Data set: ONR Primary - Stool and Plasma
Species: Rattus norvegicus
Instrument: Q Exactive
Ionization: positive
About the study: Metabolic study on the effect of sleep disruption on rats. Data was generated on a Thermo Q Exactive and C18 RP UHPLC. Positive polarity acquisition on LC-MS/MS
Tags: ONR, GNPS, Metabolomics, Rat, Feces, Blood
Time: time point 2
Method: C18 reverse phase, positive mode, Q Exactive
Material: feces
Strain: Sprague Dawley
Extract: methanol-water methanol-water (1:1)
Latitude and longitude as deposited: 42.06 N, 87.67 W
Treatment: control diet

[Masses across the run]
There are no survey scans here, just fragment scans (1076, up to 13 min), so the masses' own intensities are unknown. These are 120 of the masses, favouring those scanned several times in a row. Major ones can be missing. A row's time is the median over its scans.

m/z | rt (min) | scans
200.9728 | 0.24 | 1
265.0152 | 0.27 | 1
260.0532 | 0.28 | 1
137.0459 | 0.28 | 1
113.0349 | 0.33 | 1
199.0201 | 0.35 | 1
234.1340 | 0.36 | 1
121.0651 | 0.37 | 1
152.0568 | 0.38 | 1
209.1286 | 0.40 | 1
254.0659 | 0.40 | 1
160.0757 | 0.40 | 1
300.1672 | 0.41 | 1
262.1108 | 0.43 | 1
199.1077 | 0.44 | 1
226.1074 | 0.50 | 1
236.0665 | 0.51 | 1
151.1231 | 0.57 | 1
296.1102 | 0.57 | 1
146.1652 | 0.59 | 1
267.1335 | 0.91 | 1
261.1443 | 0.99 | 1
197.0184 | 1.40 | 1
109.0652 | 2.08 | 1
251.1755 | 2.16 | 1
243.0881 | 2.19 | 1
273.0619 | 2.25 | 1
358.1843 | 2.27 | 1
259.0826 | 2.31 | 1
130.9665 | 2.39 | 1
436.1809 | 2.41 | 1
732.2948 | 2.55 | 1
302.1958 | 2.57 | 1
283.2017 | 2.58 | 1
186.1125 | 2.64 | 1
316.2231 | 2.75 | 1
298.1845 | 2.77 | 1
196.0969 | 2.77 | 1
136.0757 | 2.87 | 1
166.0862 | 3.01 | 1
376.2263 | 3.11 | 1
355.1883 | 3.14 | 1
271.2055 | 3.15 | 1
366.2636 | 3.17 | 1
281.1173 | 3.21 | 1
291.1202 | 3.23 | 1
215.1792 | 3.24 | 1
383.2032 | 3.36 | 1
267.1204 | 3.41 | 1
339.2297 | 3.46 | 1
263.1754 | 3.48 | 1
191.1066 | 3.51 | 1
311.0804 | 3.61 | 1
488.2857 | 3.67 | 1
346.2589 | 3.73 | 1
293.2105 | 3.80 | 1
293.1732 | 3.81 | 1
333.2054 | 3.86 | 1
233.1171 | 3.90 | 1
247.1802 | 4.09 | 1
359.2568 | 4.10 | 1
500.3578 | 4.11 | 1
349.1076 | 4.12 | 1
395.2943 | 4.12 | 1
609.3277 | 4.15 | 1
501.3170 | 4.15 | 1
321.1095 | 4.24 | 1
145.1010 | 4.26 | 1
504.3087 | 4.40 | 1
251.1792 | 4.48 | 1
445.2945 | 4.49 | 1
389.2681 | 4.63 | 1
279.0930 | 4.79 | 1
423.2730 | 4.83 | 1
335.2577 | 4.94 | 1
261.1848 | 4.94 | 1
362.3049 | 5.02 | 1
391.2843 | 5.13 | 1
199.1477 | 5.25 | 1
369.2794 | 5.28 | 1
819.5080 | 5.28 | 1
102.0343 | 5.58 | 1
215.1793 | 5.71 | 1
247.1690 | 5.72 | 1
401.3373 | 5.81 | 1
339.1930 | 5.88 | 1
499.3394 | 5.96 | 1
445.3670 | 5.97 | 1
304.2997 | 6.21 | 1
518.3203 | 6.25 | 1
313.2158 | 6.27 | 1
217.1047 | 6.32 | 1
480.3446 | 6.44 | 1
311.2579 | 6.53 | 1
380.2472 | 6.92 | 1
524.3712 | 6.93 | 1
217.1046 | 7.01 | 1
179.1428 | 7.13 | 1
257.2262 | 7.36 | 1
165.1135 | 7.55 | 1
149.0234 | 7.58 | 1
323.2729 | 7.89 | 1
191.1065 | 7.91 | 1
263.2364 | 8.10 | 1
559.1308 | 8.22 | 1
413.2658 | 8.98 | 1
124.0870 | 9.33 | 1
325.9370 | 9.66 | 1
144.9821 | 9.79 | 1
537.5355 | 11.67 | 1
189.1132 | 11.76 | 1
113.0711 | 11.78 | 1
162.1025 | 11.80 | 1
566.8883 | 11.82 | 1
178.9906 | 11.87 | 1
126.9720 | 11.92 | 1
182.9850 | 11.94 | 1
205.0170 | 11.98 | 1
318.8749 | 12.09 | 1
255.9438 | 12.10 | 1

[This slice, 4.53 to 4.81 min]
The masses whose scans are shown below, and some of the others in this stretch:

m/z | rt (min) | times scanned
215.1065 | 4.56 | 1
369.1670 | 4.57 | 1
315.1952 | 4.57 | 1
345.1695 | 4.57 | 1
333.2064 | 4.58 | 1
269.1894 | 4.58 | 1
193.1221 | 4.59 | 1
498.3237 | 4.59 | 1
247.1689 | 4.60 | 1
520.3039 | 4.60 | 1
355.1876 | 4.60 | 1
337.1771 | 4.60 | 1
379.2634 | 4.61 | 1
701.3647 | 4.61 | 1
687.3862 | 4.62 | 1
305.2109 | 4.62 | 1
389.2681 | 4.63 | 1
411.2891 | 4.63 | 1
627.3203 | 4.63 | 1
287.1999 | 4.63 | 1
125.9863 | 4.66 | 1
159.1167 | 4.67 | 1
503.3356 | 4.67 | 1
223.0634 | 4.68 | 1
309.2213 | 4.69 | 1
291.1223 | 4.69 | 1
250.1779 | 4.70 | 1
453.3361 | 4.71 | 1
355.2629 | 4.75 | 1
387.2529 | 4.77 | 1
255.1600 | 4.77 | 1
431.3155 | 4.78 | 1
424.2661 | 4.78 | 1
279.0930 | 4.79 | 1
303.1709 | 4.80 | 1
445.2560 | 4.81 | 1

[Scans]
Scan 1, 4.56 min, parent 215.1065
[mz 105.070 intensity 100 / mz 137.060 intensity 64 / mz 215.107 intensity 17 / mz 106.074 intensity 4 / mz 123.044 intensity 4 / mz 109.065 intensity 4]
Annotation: Composition C14H15O2+; not identified further. Confidence 1.00. Likely class: Stilbenes.
Assigned peaks: m/z 105.070 C8H9+ | m/z 109.065 C7H9O+ | m/z 123.044 C7H7O2+ (loss of C7H8) | m/z 137.060 C8H9O2+ (loss of C6H6) | m/z 215.107 C14H15O2+ (precursor)

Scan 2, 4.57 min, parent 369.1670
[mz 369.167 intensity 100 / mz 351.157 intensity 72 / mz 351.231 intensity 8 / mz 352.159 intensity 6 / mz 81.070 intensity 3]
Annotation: C20H26NaO5+; most likely C20H26O5 as [M+Na]+. No structure assigned. Confidence 0.92.
Assigned peaks: m/z 81.070 C6H9+ | m/z 351.157 C20H24NaO4+ (loss of H2O) | m/z 369.167 C20H26NaO5+ (precursor)

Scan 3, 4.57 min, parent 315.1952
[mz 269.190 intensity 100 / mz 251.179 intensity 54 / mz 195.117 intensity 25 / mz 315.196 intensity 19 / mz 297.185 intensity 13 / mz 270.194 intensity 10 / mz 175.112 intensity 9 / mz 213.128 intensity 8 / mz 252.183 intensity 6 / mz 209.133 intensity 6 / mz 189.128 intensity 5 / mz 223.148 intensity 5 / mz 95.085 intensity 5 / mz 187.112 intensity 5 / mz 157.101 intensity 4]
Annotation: Composition C20H27O3+; not identified further. Confidence 1.00. Likely class: Prenol lipids.
Assigned peaks: m/z 157.101 C12H13+ | m/z 175.112 C12H15O+ | m/z 187.112 C13H15O+ | m/z 189.128 C13H17O+ | m/z 195.117 C15H15+ | m/z 209.133 C16H17+ | m/z 213.128 C15H17O+ | m/z 223.148 C17H19+ (loss of C3H8O3) | m/z 251.179 C19H23+ (loss of CH2O2 + H2O) | m/z 269.190 C19H25O+ (loss of CH2O2) | m/z 297.185 C20H25O2+ (loss of H2O) | m/z 315.196 C20H27O3+ (precursor)

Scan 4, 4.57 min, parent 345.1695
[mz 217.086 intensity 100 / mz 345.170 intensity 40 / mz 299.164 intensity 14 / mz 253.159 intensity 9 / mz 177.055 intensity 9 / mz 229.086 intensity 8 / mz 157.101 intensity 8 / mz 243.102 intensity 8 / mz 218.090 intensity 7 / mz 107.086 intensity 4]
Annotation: Composition C20H25O5+; not identified further. Confidence 1.00. Likely class: Prenol lipids.
Assigned peaks: m/z 107.086 C8H11+ | m/z 157.101 C12H13+ | m/z 177.055 C10H9O3+ | m/z 217.086 C13H13O3+ | m/z 229.086 C14H13O3+ | m/z 243.102 C15H15O3+ | m/z 253.159 C18H21O+ (loss of C2H4O4) | m/z 299.164 C19H23O3+ (loss of CH2O2) | m/z 345.170 C20H25O5+ (precursor)

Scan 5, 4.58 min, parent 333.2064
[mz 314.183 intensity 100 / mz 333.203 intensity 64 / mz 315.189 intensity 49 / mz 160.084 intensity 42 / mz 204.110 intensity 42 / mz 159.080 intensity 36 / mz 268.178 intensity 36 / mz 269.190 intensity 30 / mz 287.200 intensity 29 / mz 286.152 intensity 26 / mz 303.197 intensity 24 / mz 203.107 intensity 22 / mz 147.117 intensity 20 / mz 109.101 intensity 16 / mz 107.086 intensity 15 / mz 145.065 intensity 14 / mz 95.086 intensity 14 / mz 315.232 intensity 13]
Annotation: Precursor loses CH2O to 303.197. Fragments with one fitting formula: 147.117 C11H15+, 109.101 C8H13+, 107.086 C8H11+, 95.086 C7H11+.

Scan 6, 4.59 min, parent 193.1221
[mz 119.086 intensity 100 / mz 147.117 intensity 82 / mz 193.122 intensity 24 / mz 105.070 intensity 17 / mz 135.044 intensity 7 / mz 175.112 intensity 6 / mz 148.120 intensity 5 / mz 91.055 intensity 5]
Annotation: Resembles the [M+H-H2O]+ spectrum of Methyl jasmonate (CCC=CCC1C(=O)CCC1CC(=O)OC, m/z 207.1380); the precursor differs by -CH2. That gives C12H17O2+. The formula is firmer than the structure.
Assigned peaks: m/z 91.055 C7H7+ | m/z 105.070 C8H9+ (loss of C4H8O2) | m/z 119.086 C9H11+ (loss of C3H6O2) | m/z 147.117 C11H15+ (loss of CH2O2) | m/z 175.112 C12H15O+ (loss of H2O) | m/z 193.122 C12H17O2+ (precursor)

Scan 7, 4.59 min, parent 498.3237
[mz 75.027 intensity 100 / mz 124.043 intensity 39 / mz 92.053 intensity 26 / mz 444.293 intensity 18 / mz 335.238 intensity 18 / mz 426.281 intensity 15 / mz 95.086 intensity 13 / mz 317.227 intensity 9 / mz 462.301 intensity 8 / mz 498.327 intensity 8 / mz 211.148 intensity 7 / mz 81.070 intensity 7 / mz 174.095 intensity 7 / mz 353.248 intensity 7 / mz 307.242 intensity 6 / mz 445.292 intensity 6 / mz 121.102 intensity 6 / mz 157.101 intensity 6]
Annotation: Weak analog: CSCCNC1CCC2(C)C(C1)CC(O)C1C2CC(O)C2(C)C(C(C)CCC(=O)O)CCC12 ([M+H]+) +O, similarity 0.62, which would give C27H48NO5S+. Ranked ion formulas (unconfirmed): C27H48NO5S+, score 0.85. Top candidate: [M+H]+ of C27H47NO5S. Under C27H48NO5S+: peaks explained: 444.293 C27H42NO2S+, 353.248 C24H33O2+, 335.238 C24H31O+, 317.227 C24H29+, 211.148 C16H19+, 174.095 C8H16NOS+, 157.101 C12H13+, 124.043 C3H10NO2S+, 121.102 C9H13+, 95.086 C7H11+, 92.053 C3H10NS+, 81.070 C6H9+, 75.027 C3H7S+. Precursor loses 3 H2O to 444.293.

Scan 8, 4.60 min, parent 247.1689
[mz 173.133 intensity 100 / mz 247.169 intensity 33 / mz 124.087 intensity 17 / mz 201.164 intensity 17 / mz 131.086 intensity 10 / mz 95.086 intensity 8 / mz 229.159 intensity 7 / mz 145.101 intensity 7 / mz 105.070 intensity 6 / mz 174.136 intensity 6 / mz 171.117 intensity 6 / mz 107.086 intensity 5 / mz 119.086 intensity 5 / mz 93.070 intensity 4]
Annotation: Composition C16H23O2+; not identified further. Confidence 1.00.
Assigned peaks: m/z 93.070 C7H9+ | m/z 95.086 C7H11+ | m/z 105.070 C8H9+ | m/z 107.086 C8H11+ | m/z 119.086 C9H11+ | m/z 131.086 C10H11+ | m/z 145.101 C11H13+ | m/z 171.117 C13H15+ (loss of C3H8O2) | m/z 173.133 C13H17+ (loss of C3H6O2) | m/z 201.164 C15H21+ (loss of CH2O2) | m/z 229.159 C16H21O+ (loss of H2O) | m/z 247.169 C16H23O2+ (precursor)

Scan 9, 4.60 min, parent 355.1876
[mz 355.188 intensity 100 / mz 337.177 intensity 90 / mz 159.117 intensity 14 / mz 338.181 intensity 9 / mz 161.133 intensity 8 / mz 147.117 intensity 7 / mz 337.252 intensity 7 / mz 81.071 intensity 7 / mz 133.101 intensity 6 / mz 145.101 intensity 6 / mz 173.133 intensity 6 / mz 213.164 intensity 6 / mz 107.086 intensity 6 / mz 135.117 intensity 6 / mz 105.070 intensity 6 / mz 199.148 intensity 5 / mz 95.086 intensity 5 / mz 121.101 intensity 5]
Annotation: C20H28NaO4+; most likely C20H28O4 as [M+Na]+. No structure assigned. Confidence 0.96.
Assigned peaks: m/z 81.071 C6H9+ | m/z 95.086 C7H11+ | m/z 105.070 C8H9+ | m/z 107.086 C8H11+ | m/z 121.101 C9H13+ | m/z 133.101 C10H13+ | m/z 135.117 C10H15+ | m/z 145.101 C11H13+ | m/z 147.117 C11H15+ | m/z 159.117 C12H15+ | m/z 161.133 C12H17+ | m/z 173.133 C13H17+ | m/z 199.148 C15H19+ | m/z 213.164 C16H21+ | m/z 337.177 C20H26NaO3+ (loss of H2O) | m/z 355.188 C20H28NaO4+ (precursor)

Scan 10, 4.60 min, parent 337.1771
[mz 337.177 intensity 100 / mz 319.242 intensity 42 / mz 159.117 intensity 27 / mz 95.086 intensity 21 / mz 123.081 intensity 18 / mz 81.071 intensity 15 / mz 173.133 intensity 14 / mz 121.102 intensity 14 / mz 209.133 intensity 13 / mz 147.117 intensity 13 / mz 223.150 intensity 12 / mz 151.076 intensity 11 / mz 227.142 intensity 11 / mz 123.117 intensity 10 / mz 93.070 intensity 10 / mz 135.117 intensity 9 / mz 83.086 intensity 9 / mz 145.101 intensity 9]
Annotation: C20H26NaO3+; most likely C20H26O3 as [M+Na]+. No structure assigned. A better scan would help confirm this. Confidence 0.82.
Possible structures for C20H26O3 [M+Na]+ (probability): 4-Oxoretinoic acid, CC(C=CC1=C(C)C(=O)CCC1(C)C)=CC=CC(C)=CC(=O)O, p=0.29 | CC1CC(=O)CC2=CCC3C4CCC(=O)C4(C)CCC3C21C=O, p=0.06 | none of these, p=0.65
Assigned peaks: m/z 81.071 C6H9+ | m/z 83.086 C6H11+ | m/z 93.070 C7H9+ | m/z 95.086 C7H11+ | m/z 121.102 C9H13+ | m/z 123.081 C8H11O+ | m/z 123.117 C9H15+ | m/z 135.117 C10H15+ | m/z 145.101 C11H13+ | m/z 147.117 C11H15+ | m/z 151.076 C9H11O2+ | m/z 159.117 C12H15+ | m/z 173.133 C13H17+ | m/z 209.133 C16H17+ | m/z 337.177 C20H26NaO3+ (precursor)

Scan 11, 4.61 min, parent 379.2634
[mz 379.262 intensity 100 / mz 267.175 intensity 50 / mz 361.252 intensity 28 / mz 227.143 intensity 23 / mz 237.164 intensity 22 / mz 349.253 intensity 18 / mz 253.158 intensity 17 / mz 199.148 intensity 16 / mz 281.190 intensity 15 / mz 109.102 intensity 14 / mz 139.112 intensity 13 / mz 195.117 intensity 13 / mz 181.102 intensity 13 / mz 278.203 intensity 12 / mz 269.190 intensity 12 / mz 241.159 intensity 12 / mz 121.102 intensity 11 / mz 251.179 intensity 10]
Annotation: Fragments with one fitting formula: 139.112 C9H15O+, 121.102 C9H13+, 109.102 C8H13+.

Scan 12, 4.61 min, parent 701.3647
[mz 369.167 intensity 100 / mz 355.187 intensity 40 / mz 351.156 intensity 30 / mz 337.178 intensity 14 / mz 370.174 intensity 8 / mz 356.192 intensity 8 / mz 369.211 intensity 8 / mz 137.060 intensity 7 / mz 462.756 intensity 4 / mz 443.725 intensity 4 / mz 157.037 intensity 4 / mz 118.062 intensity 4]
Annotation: Ion formula probably C40H54NaO9+. Confidence 0.60.
Assigned peaks: m/z 137.060 C8H9O2+ | m/z 337.178 C20H26NaO3+ | m/z 351.156 C20H24NaO4+ | m/z 369.167 C20H26NaO5+

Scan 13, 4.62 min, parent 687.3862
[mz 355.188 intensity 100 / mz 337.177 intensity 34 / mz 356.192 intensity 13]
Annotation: Comes out with scan 9, and the two masses fit one molecule, C20H28O4, as [M+Na]+ there and [2M+Na]+ here. That would make the ion C40H56NaO8+.
Assigned peaks: m/z 337.177 C20H26NaO3+ | m/z 355.188 C20H28NaO4+

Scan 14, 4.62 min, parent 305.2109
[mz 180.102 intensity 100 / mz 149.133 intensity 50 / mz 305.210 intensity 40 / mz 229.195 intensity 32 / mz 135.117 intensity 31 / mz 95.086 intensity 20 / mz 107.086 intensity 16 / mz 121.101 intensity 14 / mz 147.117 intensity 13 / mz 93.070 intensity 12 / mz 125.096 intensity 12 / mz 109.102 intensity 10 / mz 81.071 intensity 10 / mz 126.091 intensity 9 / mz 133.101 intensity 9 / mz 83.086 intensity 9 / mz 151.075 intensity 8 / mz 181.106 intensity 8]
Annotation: Composition C19H29O3+; not identified further. Confidence 1.00.
Assigned peaks: m/z 81.071 C6H9+ | m/z 83.086 C6H11+ | m/z 93.070 C7H9+ | m/z 95.086 C7H11+ | m/z 107.086 C8H11+ | m/z 109.102 C8H13+ | m/z 121.101 C9H13+ | m/z 125.096 C8H13O+ | m/z 133.101 C10H13+ | m/z 135.117 C10H15+ | m/z 147.117 C11H15+ | m/z 149.133 C11H17+ | m/z 151.075 C9H11O2+ | m/z 229.195 C17H25+ (loss of C2H4O3) | m/z 305.210 C19H29O3+ (precursor)

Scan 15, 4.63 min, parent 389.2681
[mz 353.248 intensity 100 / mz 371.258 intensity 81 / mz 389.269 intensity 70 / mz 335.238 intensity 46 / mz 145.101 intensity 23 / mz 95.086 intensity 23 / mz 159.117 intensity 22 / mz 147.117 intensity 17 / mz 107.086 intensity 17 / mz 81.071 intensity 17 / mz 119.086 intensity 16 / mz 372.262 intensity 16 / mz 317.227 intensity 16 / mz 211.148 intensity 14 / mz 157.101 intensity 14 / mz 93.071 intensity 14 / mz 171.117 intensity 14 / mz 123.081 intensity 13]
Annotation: Composition C24H37O4+; not identified further. Confidence 1.00. Likely class: Steroids and steroid derivatives.
Assigned peaks: m/z 81.071 C6H9+ | m/z 93.071 C7H9+ | m/z 95.086 C7H11+ | m/z 107.086 C8H11+ | m/z 119.086 C9H11+ | m/z 123.081 C8H11O+ | m/z 145.101 C11H13+ | m/z 147.117 C11H15+ | m/z 157.101 C12H13+ | m/z 159.117 C12H15+ | m/z 171.117 C13H15+ | m/z 211.148 C16H19+ | m/z 317.227 C24H29+ | m/z 335.238 C24H31O+ (loss of 3 H2O) | m/z 353.248 C24H33O2+ (loss of 2 H2O) | m/z 371.258 C24H35O3+ (loss of H2O) | m/z 389.269 C24H37O4+ (precursor)

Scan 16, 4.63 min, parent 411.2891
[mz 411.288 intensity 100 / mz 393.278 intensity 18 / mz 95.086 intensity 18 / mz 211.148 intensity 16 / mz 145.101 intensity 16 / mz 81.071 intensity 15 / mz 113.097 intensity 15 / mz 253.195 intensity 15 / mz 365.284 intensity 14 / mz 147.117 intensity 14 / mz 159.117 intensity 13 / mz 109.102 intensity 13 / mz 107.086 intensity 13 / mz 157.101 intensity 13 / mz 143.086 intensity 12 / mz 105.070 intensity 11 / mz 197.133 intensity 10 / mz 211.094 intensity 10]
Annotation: Composition C27H39O3+; not identified further. Confidence 1.00. Likely class: Steroids and steroid derivatives.
Assigned peaks: m/z 81.071 C6H9+ | m/z 95.086 C7H11+ | m/z 105.070 C8H9+ | m/z 107.086 C8H11+ | m/z 109.102 C8H13+ | m/z 113.097 C7H13O+ | m/z 143.086 C11H11+ | m/z 145.101 C11H13+ | m/z 147.117 C11H15+ | m/z 157.101 C12H13+ | m/z 159.117 C12H15+ | m/z 197.133 C15H17+ | m/z 211.148 C16H19+ | m/z 253.195 C19H25+ | m/z 365.284 C26H37O+ (loss of CH2O2) | m/z 411.288 C27H39O3+ (precursor)

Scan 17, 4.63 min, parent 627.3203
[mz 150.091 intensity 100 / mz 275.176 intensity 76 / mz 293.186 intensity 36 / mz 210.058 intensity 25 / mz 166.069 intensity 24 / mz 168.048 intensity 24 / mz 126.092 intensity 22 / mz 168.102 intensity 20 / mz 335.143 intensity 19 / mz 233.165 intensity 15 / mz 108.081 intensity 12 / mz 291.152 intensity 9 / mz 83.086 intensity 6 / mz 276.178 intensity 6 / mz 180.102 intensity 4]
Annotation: Ion formula probably C33H47N4O6S+. Confidence 0.81.
Assigned peaks: m/z 83.086 C6H11+ | m/z 108.081 C7H10N+ | m/z 126.092 C7H12NO+ | m/z 150.091 C9H12NO+ | m/z 166.069 C9H12NS+ | m/z 168.048 C8H10NOS+ | m/z 168.102 C9H14NO2+ | m/z 180.102 C10H14NO2+ | m/z 210.058 C10H12NO2S+ | m/z 233.165 C14H21N2O+ | m/z 275.176 C16H23N2O2+ | m/z 291.152 C16H23N2OS+ | m/z 293.186 C16H25N2O3+

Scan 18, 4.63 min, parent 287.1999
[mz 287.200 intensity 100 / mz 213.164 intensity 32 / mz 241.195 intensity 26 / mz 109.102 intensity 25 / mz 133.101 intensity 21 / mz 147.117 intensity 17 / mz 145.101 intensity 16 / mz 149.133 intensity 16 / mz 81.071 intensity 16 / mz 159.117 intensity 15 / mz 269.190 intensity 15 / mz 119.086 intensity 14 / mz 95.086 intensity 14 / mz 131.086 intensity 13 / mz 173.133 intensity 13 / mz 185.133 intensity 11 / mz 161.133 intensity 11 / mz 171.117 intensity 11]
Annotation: Composition C19H27O2+; not identified further. Confidence 0.99.
Assigned peaks: m/z 81.071 C6H9+ | m/z 95.086 C7H11+ | m/z 109.102 C8H13+ | m/z 119.086 C9H11+ | m/z 131.086 C10H11+ | m/z 133.101 C10H13+ | m/z 145.101 C11H13+ | m/z 147.117 C11H15+ | m/z 149.133 C11H17+ | m/z 159.117 C12H15+ | m/z 161.133 C12H17+ | m/z 171.117 C13H15+ | m/z 173.133 C13H17+ | m/z 185.133 C14H17+ | m/z 213.164 C16H21+ (loss of C3H6O2) | m/z 241.195 C18H25+ (loss of CH2O2) | m/z 269.190 C19H25O+ (loss of H2O) | m/z 287.200 C19H27O2+ (precursor)

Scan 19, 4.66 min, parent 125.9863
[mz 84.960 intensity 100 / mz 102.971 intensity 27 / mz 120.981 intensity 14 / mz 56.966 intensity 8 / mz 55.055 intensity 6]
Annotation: Likely calcium adduct ion: CaC3H4NO2+. Confidence 0.65.

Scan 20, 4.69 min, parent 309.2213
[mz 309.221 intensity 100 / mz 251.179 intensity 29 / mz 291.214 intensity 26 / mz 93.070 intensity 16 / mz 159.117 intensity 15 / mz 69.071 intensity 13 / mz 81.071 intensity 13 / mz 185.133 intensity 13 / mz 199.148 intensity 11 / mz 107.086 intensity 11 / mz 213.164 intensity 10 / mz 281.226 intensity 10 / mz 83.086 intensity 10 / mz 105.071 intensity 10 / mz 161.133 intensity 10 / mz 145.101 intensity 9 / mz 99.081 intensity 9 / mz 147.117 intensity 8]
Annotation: Composition C22H29O+; not identified further. Confidence 0.99.
Assigned peaks: m/z 69.071 C5H9+ | m/z 81.071 C6H9+ | m/z 83.086 C6H11+ | m/z 93.070 C7H9+ | m/z 99.081 C6H11O+ | m/z 105.071 C8H9+ | m/z 107.086 C8H11+ | m/z 145.101 C11H13+ | m/z 147.117 C11H15+ | m/z 159.117 C12H15+ | m/z 161.133 C12H17+ | m/z 185.133 C14H17+ | m/z 199.148 C15H19+ | m/z 213.164 C16H21+ (loss of C6H8O) | m/z 281.226 C21H29+ (loss of CO) | m/z 309.221 C22H29O+ (precursor)

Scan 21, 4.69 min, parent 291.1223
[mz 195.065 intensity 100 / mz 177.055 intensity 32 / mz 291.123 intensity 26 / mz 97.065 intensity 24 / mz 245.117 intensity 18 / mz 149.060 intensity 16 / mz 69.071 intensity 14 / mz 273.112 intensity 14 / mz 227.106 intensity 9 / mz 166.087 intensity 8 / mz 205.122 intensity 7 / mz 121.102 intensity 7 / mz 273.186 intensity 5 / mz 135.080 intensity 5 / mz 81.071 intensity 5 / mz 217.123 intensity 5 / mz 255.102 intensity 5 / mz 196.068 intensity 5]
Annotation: C16H19O5+; most likely C16H18O5 as [M+H]+. No structure assigned. Confidence 0.79.
Assigned peaks: m/z 69.071 C5H9+ | m/z 81.071 C6H9+ | m/z 97.065 C6H9O+ | m/z 121.102 C9H13+ | m/z 135.080 C9H11O+ | m/z 149.060 C9H9O2+ | m/z 177.055 C10H9O3+ | m/z 195.065 C10H11O4+ (loss of C6H8O) | m/z 205.122 C13H17O2+ (loss of C3H2O3) | m/z 217.123 C14H17O2+ (loss of C2H2O3) | m/z 227.106 C15H15O2+ (loss of CH2O2 + H2O) | m/z 245.117 C15H17O3+ (loss of CH2O2) | m/z 255.102 C16H15O3+ (loss of 2 H2O) | m/z 273.112 C16H17O4+ (loss of H2O) | m/z 291.123 C16H19O5+ (precursor)

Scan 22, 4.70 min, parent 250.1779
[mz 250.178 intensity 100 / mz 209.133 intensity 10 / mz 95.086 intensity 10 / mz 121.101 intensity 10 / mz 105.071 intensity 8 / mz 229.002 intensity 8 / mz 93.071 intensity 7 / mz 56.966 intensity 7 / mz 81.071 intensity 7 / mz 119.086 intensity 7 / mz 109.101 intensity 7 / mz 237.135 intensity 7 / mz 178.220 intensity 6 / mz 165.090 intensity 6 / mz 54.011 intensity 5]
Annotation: Composition C13H25NNaO2+; not identified further. Confidence 0.97. Likely class: Fatty Acyls. This ion alone may not settle the call.
Assigned peaks: m/z 81.071 C6H9+ | m/z 93.071 C7H9+ | m/z 95.086 C7H11+ | m/z 105.071 C8H9+ | m/z 109.101 C8H13+ | m/z 119.086 C9H11+ | m/z 121.101 C9H13+ | m/z 165.090 C8H14NaO2+ (loss of C5H11N) | m/z 250.178 C13H25NNaO2+ (precursor)

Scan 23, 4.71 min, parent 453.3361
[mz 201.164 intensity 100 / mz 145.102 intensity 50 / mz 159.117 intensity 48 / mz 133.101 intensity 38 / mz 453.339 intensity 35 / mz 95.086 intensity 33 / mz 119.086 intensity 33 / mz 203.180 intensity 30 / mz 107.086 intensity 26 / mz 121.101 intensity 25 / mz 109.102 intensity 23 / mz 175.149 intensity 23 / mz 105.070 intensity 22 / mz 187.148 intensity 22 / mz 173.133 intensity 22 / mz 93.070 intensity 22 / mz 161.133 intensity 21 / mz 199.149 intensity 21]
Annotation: Composition C30H45O3+; not identified further. Confidence 1.00. Likely class: Prenol lipids.
Assigned peaks: m/z 93.070 C7H9+ | m/z 95.086 C7H11+ | m/z 105.070 C8H9+ | m/z 107.086 C8H11+ | m/z 109.102 C8H13+ | m/z 119.086 C9H11+ | m/z 121.101 C9H13+ | m/z 133.101 C10H13+ | m/z 145.102 C11H13+ | m/z 159.117 C12H15+ | m/z 161.133 C12H17+ | m/z 173.133 C13H17+ | m/z 175.149 C13H19+ | m/z 187.148 C14H19+ | m/z 199.149 C15H19+ | m/z 201.164 C15H21+ | m/z 203.180 C15H23+ | m/z 453.339 C30H45O3+ (precursor)

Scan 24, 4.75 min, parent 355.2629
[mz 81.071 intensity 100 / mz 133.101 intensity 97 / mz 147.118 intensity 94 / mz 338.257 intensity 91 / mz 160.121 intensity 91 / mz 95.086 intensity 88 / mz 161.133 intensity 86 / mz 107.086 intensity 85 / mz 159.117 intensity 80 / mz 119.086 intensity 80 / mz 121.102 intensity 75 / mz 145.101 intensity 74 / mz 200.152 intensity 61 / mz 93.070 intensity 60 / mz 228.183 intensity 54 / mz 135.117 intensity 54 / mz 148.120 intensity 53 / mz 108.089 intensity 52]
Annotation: Ion formula probably C24H35O2+. Confidence 0.75.
Assigned peaks: m/z 81.071 C6H9+ | m/z 93.070 C7H9+ | m/z 95.086 C7H11+ | m/z 107.086 C8H11+ | m/z 119.086 C9H11+ | m/z 121.102 C9H13+ | m/z 133.101 C10H13+ | m/z 135.117 C10H15+ | m/z 145.101 C11H13+ | m/z 147.118 C11H15+ | m/z 159.117 C12H15+ | m/z 161.133 C12H17+

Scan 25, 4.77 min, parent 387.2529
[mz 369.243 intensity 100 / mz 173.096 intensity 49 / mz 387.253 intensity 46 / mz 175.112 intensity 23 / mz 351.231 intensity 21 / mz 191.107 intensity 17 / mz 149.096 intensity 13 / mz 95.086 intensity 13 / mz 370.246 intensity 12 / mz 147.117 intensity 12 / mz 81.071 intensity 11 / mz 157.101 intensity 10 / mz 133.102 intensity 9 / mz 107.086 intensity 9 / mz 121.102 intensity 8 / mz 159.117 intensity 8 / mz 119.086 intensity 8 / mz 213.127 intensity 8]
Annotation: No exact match. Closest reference: Muricholic acid, CC(CCC(=O)O)C1CCC2C3C(O)C(O)C4CC(O)CCC4(C)C3CCC12C ([M+H-2H2O]+ 373.2737), shifted by +13.9793 (+O -H2). Ion formula C24H35O4+. Treat the relationship as a lead only.
Assigned peaks: m/z 81.071 C6H9+ | m/z 95.086 C7H11+ | m/z 107.086 C8H11+ | m/z 119.086 C9H11+ | m/z 121.102 C9H13+ | m/z 133.102 C10H13+ | m/z 147.117 C11H15+ | m/z 149.096 C10H13O+ | m/z 157.101 C12H13+ | m/z 159.117 C12H15+ | m/z 173.096 C12H13O+ | m/z 175.112 C12H15O+ | m/z 191.107 C12H15O2+ | m/z 213.127 C15H17O+ | m/z 369.243 C24H33O3+ (loss of H2O) | m/z 387.253 C24H35O4+ (precursor)

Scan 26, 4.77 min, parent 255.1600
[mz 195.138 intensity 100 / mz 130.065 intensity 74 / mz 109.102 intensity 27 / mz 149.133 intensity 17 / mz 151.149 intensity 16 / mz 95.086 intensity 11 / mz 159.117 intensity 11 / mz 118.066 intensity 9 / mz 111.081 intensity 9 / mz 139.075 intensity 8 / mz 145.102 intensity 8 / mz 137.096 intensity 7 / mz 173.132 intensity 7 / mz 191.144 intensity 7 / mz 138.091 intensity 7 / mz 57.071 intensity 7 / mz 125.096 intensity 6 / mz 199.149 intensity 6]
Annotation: Ion formula probably C14H23O4+. A better scan would help confirm this. Confidence 0.80.
Assigned peaks: m/z 57.071 C4H9+ | m/z 95.086 C7H11+ | m/z 109.102 C8H13+ | m/z 111.081 C7H11O+ | m/z 125.096 C8H13O+ | m/z 137.096 C9H13O+ | m/z 139.075 C8H11O2+ | m/z 145.102 C11H13+ | m/z 149.133 C11H17+ | m/z 151.149 C11H19+ | m/z 159.117 C12H15+ | m/z 173.132 C13H17+ | m/z 191.144 C13H19O+ (loss of CH2O2 + H2O) | m/z 195.138 C12H19O2+ (loss of C2H4O2)

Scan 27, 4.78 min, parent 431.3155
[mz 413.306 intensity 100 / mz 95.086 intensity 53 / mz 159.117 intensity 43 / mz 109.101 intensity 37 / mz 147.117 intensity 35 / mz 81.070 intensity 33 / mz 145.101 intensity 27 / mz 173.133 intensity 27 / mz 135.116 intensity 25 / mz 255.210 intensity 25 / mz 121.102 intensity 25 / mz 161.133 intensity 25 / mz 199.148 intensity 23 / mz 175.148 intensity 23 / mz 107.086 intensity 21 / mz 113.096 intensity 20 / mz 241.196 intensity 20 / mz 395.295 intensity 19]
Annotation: Likely CC(CCCC(CO)C(=O)O)C1CCC2C3C(O)CC4CC(O)CCC4(C)C3CC(O)C12C or a close isomer (C27H46O6, [M+H-2H2O]+). Confidence 0.87. Likely class: Steroids and steroid derivatives.
Possible structures for C27H46O6 [M+H-2H2O]+ (probability): CC(CCCC(CO)C(=O)O)C1CCC2C3C(O)CC4CC(O)CCC4(C)C3CC(O)C12C, p=0.31 | CC(CCC(O)C(C)C(=O)O)C1CCC2C3C(O)CC4CC(O)CCC4(C)C3CC(O)C12C, p=0.07 | CC(CC(O)CC(C)C1CCC2C3C(O)CC4CC(O)CCC4(C)C3CC(O)C12C)C(=O)O, p=0.04 | none of these, p=0.58
Assigned peaks: m/z 81.070 C6H9+ | m/z 95.086 C7H11+ | m/z 107.086 C8H11+ | m/z 109.101 C8H13+ | m/z 113.096 C7H13O+ | m/z 121.102 C9H13+ | m/z 135.116 C10H15+ | m/z 145.101 C11H13+ | m/z 147.117 C11H15+ | m/z 159.117 C12H15+ | m/z 161.133 C12H17+ | m/z 173.133 C13H17+ | m/z 175.148 C13H19+ | m/z 199.148 C15H19+ | m/z 241.196 C18H25+ | m/z 395.295 C27H39O2+ (loss of 2 H2O) | m/z 413.306 C27H41O3+ (loss of H2O)

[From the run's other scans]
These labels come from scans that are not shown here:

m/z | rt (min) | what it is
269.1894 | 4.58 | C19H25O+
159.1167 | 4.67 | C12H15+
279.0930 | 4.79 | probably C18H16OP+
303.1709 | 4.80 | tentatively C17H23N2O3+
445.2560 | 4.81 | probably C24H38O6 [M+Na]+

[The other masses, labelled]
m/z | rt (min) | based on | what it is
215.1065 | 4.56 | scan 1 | C14H15O2+
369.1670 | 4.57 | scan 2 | probably C20H26O5 [M+Na]+
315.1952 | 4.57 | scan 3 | C20H27O3+
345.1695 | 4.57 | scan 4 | C20H25O5+
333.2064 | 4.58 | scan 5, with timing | probably [M+H]+ of the molecule that gives 355.1876 (C20H28O4)
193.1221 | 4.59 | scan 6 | C12H17O2+
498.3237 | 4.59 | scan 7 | unknown
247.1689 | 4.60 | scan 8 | C16H23O2+
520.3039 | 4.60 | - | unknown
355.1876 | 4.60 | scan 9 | probably C20H28O4 [M+Na]+
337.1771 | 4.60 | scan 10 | probably C20H26O3 [M+Na]+
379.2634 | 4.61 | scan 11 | unknown
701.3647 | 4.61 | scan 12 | tentatively C40H54NaO9+
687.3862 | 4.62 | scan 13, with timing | probably [2M+Na]+ of the molecule that gives 355.1876 (C20H28O4)
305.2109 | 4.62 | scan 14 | C19H29O3+
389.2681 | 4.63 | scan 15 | C24H37O4+
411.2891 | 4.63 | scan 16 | C27H39O3+
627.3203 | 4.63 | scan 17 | tentatively C33H47N4O6S+
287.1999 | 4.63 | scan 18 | C19H27O2+
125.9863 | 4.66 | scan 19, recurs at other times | probably a calcium adduct ion (perhaps background, or a peak's tail)
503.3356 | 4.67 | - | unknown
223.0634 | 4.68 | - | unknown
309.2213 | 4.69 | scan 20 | C22H29O+
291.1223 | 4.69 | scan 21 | probably C16H18O5 [M+H]+
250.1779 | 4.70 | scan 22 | probably C13H25NNaO2+
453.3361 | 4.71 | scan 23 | C30H45O3+
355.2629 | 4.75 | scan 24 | tentatively C24H35O2+
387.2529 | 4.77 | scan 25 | C24H35O4+
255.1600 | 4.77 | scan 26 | tentatively C14H23O4+
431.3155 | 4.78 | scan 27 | likely CC(CCCC(CO)C(=O)O)C1CCC2C3C(O)CC4CC(O)CCC4(C)C3CC(O)C12C or an isomer, C27H46O6 [M+H-2H2O]+
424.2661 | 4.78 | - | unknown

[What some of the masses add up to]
- At 4.60 min, 3 masses probably come from one molecule, C20H28O4: 355.1876 [M+Na]+, 333.2064 [M+H]+ and 687.3862 [2M+Na]+.